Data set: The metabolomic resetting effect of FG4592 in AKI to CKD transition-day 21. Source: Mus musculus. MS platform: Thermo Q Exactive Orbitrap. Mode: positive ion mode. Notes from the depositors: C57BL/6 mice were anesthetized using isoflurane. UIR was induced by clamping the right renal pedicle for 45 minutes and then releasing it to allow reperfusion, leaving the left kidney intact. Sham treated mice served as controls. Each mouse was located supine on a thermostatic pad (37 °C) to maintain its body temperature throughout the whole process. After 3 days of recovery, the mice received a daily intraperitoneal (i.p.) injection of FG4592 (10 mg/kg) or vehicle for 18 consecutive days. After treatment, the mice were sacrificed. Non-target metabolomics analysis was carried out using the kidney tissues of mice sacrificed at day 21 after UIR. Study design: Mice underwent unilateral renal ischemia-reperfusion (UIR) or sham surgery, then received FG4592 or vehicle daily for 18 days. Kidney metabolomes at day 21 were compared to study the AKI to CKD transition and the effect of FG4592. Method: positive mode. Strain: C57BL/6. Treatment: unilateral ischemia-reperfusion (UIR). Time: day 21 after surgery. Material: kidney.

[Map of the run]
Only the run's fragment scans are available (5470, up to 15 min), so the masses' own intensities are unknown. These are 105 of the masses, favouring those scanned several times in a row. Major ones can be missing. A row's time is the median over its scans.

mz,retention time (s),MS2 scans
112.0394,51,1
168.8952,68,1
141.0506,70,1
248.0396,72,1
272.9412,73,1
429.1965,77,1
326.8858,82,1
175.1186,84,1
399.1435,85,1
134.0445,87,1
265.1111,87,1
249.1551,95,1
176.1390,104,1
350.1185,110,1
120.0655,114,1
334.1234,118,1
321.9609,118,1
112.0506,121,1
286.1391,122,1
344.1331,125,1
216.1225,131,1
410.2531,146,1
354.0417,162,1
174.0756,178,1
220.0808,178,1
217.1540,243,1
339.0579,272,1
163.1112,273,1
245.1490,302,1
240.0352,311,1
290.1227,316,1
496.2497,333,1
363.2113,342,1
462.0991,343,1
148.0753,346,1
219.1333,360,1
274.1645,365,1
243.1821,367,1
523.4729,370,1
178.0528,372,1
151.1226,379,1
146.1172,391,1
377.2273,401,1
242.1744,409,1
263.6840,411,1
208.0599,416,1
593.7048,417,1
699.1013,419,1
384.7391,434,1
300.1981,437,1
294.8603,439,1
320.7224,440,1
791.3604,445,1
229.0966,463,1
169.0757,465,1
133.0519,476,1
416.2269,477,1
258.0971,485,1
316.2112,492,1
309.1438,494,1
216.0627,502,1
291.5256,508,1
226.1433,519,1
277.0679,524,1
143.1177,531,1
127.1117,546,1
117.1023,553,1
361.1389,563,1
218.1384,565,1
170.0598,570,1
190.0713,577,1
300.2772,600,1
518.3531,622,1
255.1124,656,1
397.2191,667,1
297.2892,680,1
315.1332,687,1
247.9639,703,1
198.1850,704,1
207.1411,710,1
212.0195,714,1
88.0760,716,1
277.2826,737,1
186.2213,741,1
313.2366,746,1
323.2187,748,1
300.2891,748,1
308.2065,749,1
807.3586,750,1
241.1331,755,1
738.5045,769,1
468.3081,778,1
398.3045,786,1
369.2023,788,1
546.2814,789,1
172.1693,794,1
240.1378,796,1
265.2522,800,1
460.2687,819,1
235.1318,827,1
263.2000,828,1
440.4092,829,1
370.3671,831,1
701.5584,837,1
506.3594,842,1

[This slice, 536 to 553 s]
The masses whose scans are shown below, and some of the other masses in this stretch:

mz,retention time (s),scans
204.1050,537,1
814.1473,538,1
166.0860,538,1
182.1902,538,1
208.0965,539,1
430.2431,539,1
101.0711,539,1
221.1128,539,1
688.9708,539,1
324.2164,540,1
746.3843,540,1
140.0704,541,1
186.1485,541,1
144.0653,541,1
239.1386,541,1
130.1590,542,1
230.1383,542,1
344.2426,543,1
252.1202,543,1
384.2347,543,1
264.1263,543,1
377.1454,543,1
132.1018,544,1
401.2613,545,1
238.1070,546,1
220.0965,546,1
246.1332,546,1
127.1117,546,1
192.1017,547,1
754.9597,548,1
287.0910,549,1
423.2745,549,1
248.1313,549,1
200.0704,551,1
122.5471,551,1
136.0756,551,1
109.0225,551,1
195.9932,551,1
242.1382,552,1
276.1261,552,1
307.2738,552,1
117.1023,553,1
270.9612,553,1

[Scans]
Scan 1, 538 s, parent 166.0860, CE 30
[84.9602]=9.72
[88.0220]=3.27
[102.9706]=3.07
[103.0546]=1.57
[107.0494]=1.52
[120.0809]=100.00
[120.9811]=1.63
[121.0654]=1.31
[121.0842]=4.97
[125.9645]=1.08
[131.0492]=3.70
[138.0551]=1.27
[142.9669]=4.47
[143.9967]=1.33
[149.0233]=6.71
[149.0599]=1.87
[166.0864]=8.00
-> Ion formula C9H12NO2+; adduct and structure open. May be an in-source fragment.

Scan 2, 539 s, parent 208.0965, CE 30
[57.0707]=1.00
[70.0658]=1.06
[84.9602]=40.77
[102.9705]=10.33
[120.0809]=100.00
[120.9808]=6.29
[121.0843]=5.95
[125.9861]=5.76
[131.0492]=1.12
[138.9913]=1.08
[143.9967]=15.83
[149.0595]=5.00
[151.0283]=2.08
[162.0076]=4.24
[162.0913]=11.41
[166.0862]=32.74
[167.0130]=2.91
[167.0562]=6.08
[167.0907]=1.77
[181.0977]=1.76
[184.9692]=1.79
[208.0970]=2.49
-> C11H13NO3, seen as [M+H]+; assigned to N-acetylphenylalanine, CC(=O)NC(Cc1ccccc1)C(=O)O.
Chance of each structure for C11H13NO3 [M+H]+: 93% N-acetylphenylalanine, CC(=O)NC(Cc1ccccc1)C(=O)O; 7% not listed

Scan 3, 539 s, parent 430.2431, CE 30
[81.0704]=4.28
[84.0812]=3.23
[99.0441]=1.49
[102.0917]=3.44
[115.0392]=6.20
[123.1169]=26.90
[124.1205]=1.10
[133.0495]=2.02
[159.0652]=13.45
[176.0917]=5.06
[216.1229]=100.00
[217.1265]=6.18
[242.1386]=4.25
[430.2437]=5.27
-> Ion formula C21H36NO8+; adduct and structure open.

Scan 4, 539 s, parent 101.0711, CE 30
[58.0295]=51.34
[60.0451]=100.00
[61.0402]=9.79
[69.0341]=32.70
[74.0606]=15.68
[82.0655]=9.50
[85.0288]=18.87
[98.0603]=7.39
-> Assigned product ions: 60.0451 C2H6NO+, 58.0295 C2H4NO+. Ion formula C4H9N2O+; adduct and structure open.

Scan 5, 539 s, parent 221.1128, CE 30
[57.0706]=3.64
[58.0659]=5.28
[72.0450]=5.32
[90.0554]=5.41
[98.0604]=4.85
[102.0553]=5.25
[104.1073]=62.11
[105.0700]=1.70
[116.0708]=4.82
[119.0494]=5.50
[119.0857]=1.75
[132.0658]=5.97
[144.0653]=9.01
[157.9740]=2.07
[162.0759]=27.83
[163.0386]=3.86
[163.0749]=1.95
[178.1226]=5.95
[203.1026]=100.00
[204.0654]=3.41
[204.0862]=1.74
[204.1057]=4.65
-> C8H17N2O5+; most likely C8H16N2O5 as [M+H]+. No structure assigned.
Chance of each structure for C8H16N2O5 [M+H]+: 8% 5-amino-2-(2,3-dihydroxypropylamino)-5-oxopentanoic acid, NC(=O)CCC(NCC(O)CO)C(=O)O; 6% CC(NC(CCC(N)=O)C(=O)O)C(O)O; 86% not listed

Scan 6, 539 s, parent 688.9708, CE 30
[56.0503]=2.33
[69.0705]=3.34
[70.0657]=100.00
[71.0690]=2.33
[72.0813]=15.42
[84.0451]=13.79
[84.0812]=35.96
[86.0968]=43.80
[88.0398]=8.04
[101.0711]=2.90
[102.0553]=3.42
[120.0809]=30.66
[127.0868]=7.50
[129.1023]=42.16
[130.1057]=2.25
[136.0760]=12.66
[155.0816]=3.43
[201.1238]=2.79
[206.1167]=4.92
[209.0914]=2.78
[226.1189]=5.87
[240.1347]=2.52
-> Fragments with one fitting formula: 129.1023 C6H13N2O+, 120.0809 C8H10N+, 86.0968 C5H12N+, 84.0812 C5H10N+, 70.0657 C4H8N+. The spectrum may be mixed.

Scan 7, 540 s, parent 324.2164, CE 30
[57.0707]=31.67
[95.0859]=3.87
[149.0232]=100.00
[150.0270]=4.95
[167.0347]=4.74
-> C18H30NO4+; most likely C18H26O4 as [M+NH4]+. No structure assigned.

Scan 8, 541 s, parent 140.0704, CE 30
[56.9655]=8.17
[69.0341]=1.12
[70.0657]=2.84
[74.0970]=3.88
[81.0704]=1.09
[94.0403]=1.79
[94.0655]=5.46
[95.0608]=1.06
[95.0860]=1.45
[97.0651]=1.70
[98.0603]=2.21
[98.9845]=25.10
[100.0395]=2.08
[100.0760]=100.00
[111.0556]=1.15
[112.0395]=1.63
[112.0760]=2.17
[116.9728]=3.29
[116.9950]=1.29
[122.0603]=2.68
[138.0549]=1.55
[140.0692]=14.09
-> Ion formula C7H10NO2+; adduct and structure open.

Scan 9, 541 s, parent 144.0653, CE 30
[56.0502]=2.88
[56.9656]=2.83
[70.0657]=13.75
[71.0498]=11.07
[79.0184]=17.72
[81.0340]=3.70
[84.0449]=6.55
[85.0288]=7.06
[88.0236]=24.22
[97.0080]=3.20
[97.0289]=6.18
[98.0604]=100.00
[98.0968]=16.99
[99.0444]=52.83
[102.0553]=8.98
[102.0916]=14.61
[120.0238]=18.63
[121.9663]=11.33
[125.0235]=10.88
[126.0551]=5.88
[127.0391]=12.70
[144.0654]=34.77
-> Ion formula C6H10NO3+; adduct and structure open.

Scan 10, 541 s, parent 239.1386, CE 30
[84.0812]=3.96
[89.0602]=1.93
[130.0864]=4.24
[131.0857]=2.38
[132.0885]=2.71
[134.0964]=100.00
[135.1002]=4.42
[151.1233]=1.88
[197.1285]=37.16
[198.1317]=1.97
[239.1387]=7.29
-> C12H19N2O3+; most likely C12H18N2O3 as [M+H]+. No structure assigned.
Chance of each structure for C12H18N2O3 [M+H]+: 13% CC(=O)NC(CCCCn1cccc1)C(=O)O (in silico); 6% CC(=O)c1cccn1CCCCC(N)C(=O)O (in silico); 81% not listed

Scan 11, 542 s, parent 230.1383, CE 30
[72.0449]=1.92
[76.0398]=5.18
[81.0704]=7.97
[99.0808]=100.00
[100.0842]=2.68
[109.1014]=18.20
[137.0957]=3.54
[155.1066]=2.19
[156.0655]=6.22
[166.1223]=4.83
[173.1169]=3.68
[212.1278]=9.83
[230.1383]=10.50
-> Peaks explained: 212.1278 C11H18NO3+, 109.1014 C8H13+, 99.0808 C6H11O+, 81.0704 C6H9+. Ion formula C11H20NO4+; adduct and structure open.

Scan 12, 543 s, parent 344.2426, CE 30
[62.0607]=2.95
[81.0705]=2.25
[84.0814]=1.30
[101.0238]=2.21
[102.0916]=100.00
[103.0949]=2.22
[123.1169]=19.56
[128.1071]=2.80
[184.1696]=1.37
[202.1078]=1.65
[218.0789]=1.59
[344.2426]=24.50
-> C18H34NO5+; most likely C18H33NO5 as [M+H]+. No structure assigned. Likely class: Fatty Acyls.
Chance of each structure for C18H33NO5 [M+H]+: 7% CCCOC(=O)CCC(=O)OC1CC(C)(C)N(CCO)C(C)(C)C1 (in silico); 4% CC(C)OC(=O)CCC(=O)OC1CC(C)(C)N(CCO)C(C)(C)C1 (in silico); 89% not listed

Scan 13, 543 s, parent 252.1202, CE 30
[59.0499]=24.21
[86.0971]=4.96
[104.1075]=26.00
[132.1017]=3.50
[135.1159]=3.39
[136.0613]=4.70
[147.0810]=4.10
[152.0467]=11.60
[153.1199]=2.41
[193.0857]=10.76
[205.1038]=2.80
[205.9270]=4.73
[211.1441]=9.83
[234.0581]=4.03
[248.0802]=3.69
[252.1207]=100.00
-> Ion formula C11H19NNaO4+; adduct and structure open. Likely class: Carboxylic acids and derivatives. Another ion of the same compound would help confirm this.

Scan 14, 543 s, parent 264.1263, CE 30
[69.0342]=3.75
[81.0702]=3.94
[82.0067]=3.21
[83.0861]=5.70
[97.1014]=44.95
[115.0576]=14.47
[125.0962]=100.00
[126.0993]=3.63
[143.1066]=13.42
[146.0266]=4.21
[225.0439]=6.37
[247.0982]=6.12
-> Assigned product ions: 125.0962 C8H13O+, 115.0576 C6H11S+, 97.1014 C7H13+. Ion formula C11H22NO4S+; adduct and structure open.

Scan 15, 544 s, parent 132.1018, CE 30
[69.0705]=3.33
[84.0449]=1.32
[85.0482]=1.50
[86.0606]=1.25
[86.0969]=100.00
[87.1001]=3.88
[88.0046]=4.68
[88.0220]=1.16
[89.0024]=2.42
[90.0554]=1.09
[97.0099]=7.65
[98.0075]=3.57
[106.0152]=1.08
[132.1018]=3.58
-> C6H14NO2+; most likely C6H13NO2 as [M+H]+. No structure assigned. Likely class: Carboxylic acids and derivatives.
Chance of each structure for C6H13NO2 [M+H]+: 13% Leucine, CC(C)CC(N)C(=O)O; 6% Isoleucine, CCC(C)C(N)C(=O)O; 4% Norleucine, CCCCC(N)C(=O)O; 77% not listed

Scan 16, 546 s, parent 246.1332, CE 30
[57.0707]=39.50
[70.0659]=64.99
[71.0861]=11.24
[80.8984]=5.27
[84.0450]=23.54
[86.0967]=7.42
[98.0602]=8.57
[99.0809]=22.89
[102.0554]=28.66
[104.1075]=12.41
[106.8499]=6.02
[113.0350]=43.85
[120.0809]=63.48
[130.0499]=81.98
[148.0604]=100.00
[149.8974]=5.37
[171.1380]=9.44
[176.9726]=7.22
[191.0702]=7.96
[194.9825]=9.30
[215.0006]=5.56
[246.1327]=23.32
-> C11H20NO5+; most likely C11H19NO5 as [M+H]+. No structure assigned.
Chance of each structure for C11H19NO5 [M+H]+: 26% Glu-C6:0, CCCCCC(=O)NC(CCC(=O)O)C(=O)O; 9% 2-(3-methylpentanoylamino)pentanedioic acid, CCC(C)CC(=O)NC(CCC(=O)O)C(=O)O; 5% 2-(3,3-dimethylbutanoylamino)pentanedioic acid, CC(C)(C)CC(=O)NC(CCC(=O)O)C(=O)O (in silico); 60% not listed

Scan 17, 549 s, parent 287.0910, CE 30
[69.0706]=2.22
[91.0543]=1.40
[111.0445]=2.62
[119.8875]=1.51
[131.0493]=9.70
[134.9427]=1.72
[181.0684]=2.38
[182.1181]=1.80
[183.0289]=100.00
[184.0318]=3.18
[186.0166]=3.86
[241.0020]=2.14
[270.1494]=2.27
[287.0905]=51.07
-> Fragments: 183.0289 C8H7O5+, 131.0493 C9H7O+. C16H15O5+; most likely C16H14O5 as [M+H]+. No structure assigned.

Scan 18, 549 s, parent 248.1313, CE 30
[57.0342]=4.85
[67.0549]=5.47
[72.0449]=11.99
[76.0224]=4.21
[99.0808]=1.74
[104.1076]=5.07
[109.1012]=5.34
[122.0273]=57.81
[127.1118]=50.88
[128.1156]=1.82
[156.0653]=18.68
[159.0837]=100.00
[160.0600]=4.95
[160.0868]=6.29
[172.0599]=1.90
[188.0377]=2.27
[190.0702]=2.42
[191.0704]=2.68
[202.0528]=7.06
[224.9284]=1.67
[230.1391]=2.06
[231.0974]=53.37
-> C11H22NO3S+; most likely C11H21NO3S as [M+H]+. No structure assigned.
Chance of each structure for C11H21NO3S [M+H]+: 10% CCCCCC(=O)CCSCC(N)C(=O)O (in silico); 90% not listed

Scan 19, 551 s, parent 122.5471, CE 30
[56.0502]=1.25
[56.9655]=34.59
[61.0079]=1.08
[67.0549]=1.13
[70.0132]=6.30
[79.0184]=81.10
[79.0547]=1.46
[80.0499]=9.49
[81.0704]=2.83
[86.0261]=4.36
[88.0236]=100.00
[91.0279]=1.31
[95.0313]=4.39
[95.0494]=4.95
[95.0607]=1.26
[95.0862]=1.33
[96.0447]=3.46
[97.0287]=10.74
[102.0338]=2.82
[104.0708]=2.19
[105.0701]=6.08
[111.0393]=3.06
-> Not annotated. The spectrum may be mixed.

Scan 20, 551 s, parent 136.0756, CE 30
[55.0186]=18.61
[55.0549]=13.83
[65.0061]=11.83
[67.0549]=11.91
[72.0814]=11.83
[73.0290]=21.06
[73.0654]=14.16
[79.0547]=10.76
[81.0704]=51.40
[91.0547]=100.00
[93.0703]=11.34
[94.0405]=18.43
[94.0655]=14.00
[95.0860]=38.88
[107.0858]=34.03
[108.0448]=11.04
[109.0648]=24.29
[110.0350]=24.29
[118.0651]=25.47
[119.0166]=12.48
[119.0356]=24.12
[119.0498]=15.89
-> Fragment formulas: 118.0651 C8H8N+, 109.0648 C7H9O+, 91.0547 C7H7+, 81.0704 C6H9+. Ion formula C8H10NO+; adduct and structure open.

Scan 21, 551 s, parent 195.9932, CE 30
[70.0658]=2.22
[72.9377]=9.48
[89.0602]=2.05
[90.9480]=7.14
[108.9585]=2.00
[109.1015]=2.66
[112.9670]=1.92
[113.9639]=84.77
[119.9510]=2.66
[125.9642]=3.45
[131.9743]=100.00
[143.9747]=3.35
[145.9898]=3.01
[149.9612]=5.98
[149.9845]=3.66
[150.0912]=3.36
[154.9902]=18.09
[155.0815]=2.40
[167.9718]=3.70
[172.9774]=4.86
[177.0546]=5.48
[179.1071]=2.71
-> Reads as inorganic or metal-containing ion. The spectrum may be mixed.

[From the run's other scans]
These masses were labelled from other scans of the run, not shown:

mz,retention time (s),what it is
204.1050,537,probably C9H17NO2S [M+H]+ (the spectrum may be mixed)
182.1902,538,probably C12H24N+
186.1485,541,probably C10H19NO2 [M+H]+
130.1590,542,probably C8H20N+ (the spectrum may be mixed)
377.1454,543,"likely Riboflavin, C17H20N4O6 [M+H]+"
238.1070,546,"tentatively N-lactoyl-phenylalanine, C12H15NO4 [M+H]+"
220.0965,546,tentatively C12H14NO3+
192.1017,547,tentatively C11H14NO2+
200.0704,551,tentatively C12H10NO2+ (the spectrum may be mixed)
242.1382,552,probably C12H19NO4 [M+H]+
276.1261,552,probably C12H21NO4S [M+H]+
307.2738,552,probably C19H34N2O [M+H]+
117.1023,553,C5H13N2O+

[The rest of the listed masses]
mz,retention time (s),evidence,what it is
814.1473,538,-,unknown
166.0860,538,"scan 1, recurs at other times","C9H12NO2+ (perhaps background, or a peak's tail)"
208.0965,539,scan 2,"N-acetylphenylalanine, C11H13NO3 [M+H]+"
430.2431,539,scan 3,C21H36NO8+
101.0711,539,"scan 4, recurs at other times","C4H9N2O+ (perhaps background, or a peak's tail)"
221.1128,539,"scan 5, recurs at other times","probably C8H16N2O5 [M+H]+ (perhaps background, or a peak's tail)"
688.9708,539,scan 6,unknown
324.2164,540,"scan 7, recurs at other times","probably C18H26O4 [M+NH4]+ (perhaps background, or a peak's tail)"
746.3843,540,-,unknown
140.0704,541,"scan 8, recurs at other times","C7H10NO2+ (perhaps background, or a peak's tail)"
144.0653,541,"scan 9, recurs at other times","C6H10NO3+ (perhaps background, or a peak's tail)"
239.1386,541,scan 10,probably C12H18N2O3 [M+H]+
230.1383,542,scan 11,C11H20NO4+
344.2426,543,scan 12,probably C18H33NO5 [M+H]+
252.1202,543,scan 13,probably C11H19NNaO4+
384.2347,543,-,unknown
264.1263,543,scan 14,C11H22NO4S+
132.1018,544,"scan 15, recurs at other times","probably C6H13NO2 [M+H]+ (perhaps background, or a peak's tail)"
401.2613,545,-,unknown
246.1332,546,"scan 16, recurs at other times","probably C11H19NO5 [M+H]+ (perhaps background, or a peak's tail)"
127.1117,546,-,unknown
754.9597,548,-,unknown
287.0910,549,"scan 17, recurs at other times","probably C16H14O5 [M+H]+ (perhaps background, or a peak's tail)"
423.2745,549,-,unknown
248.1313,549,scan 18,probably C11H21NO3S [M+H]+
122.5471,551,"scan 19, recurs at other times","unknown (perhaps background, or a peak's tail)"
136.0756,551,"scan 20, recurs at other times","C8H10NO+ (perhaps background, or a peak's tail)"
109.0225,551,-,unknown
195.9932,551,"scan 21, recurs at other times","probably an inorganic or metal-containing ion (perhaps background, or a peak's tail)"
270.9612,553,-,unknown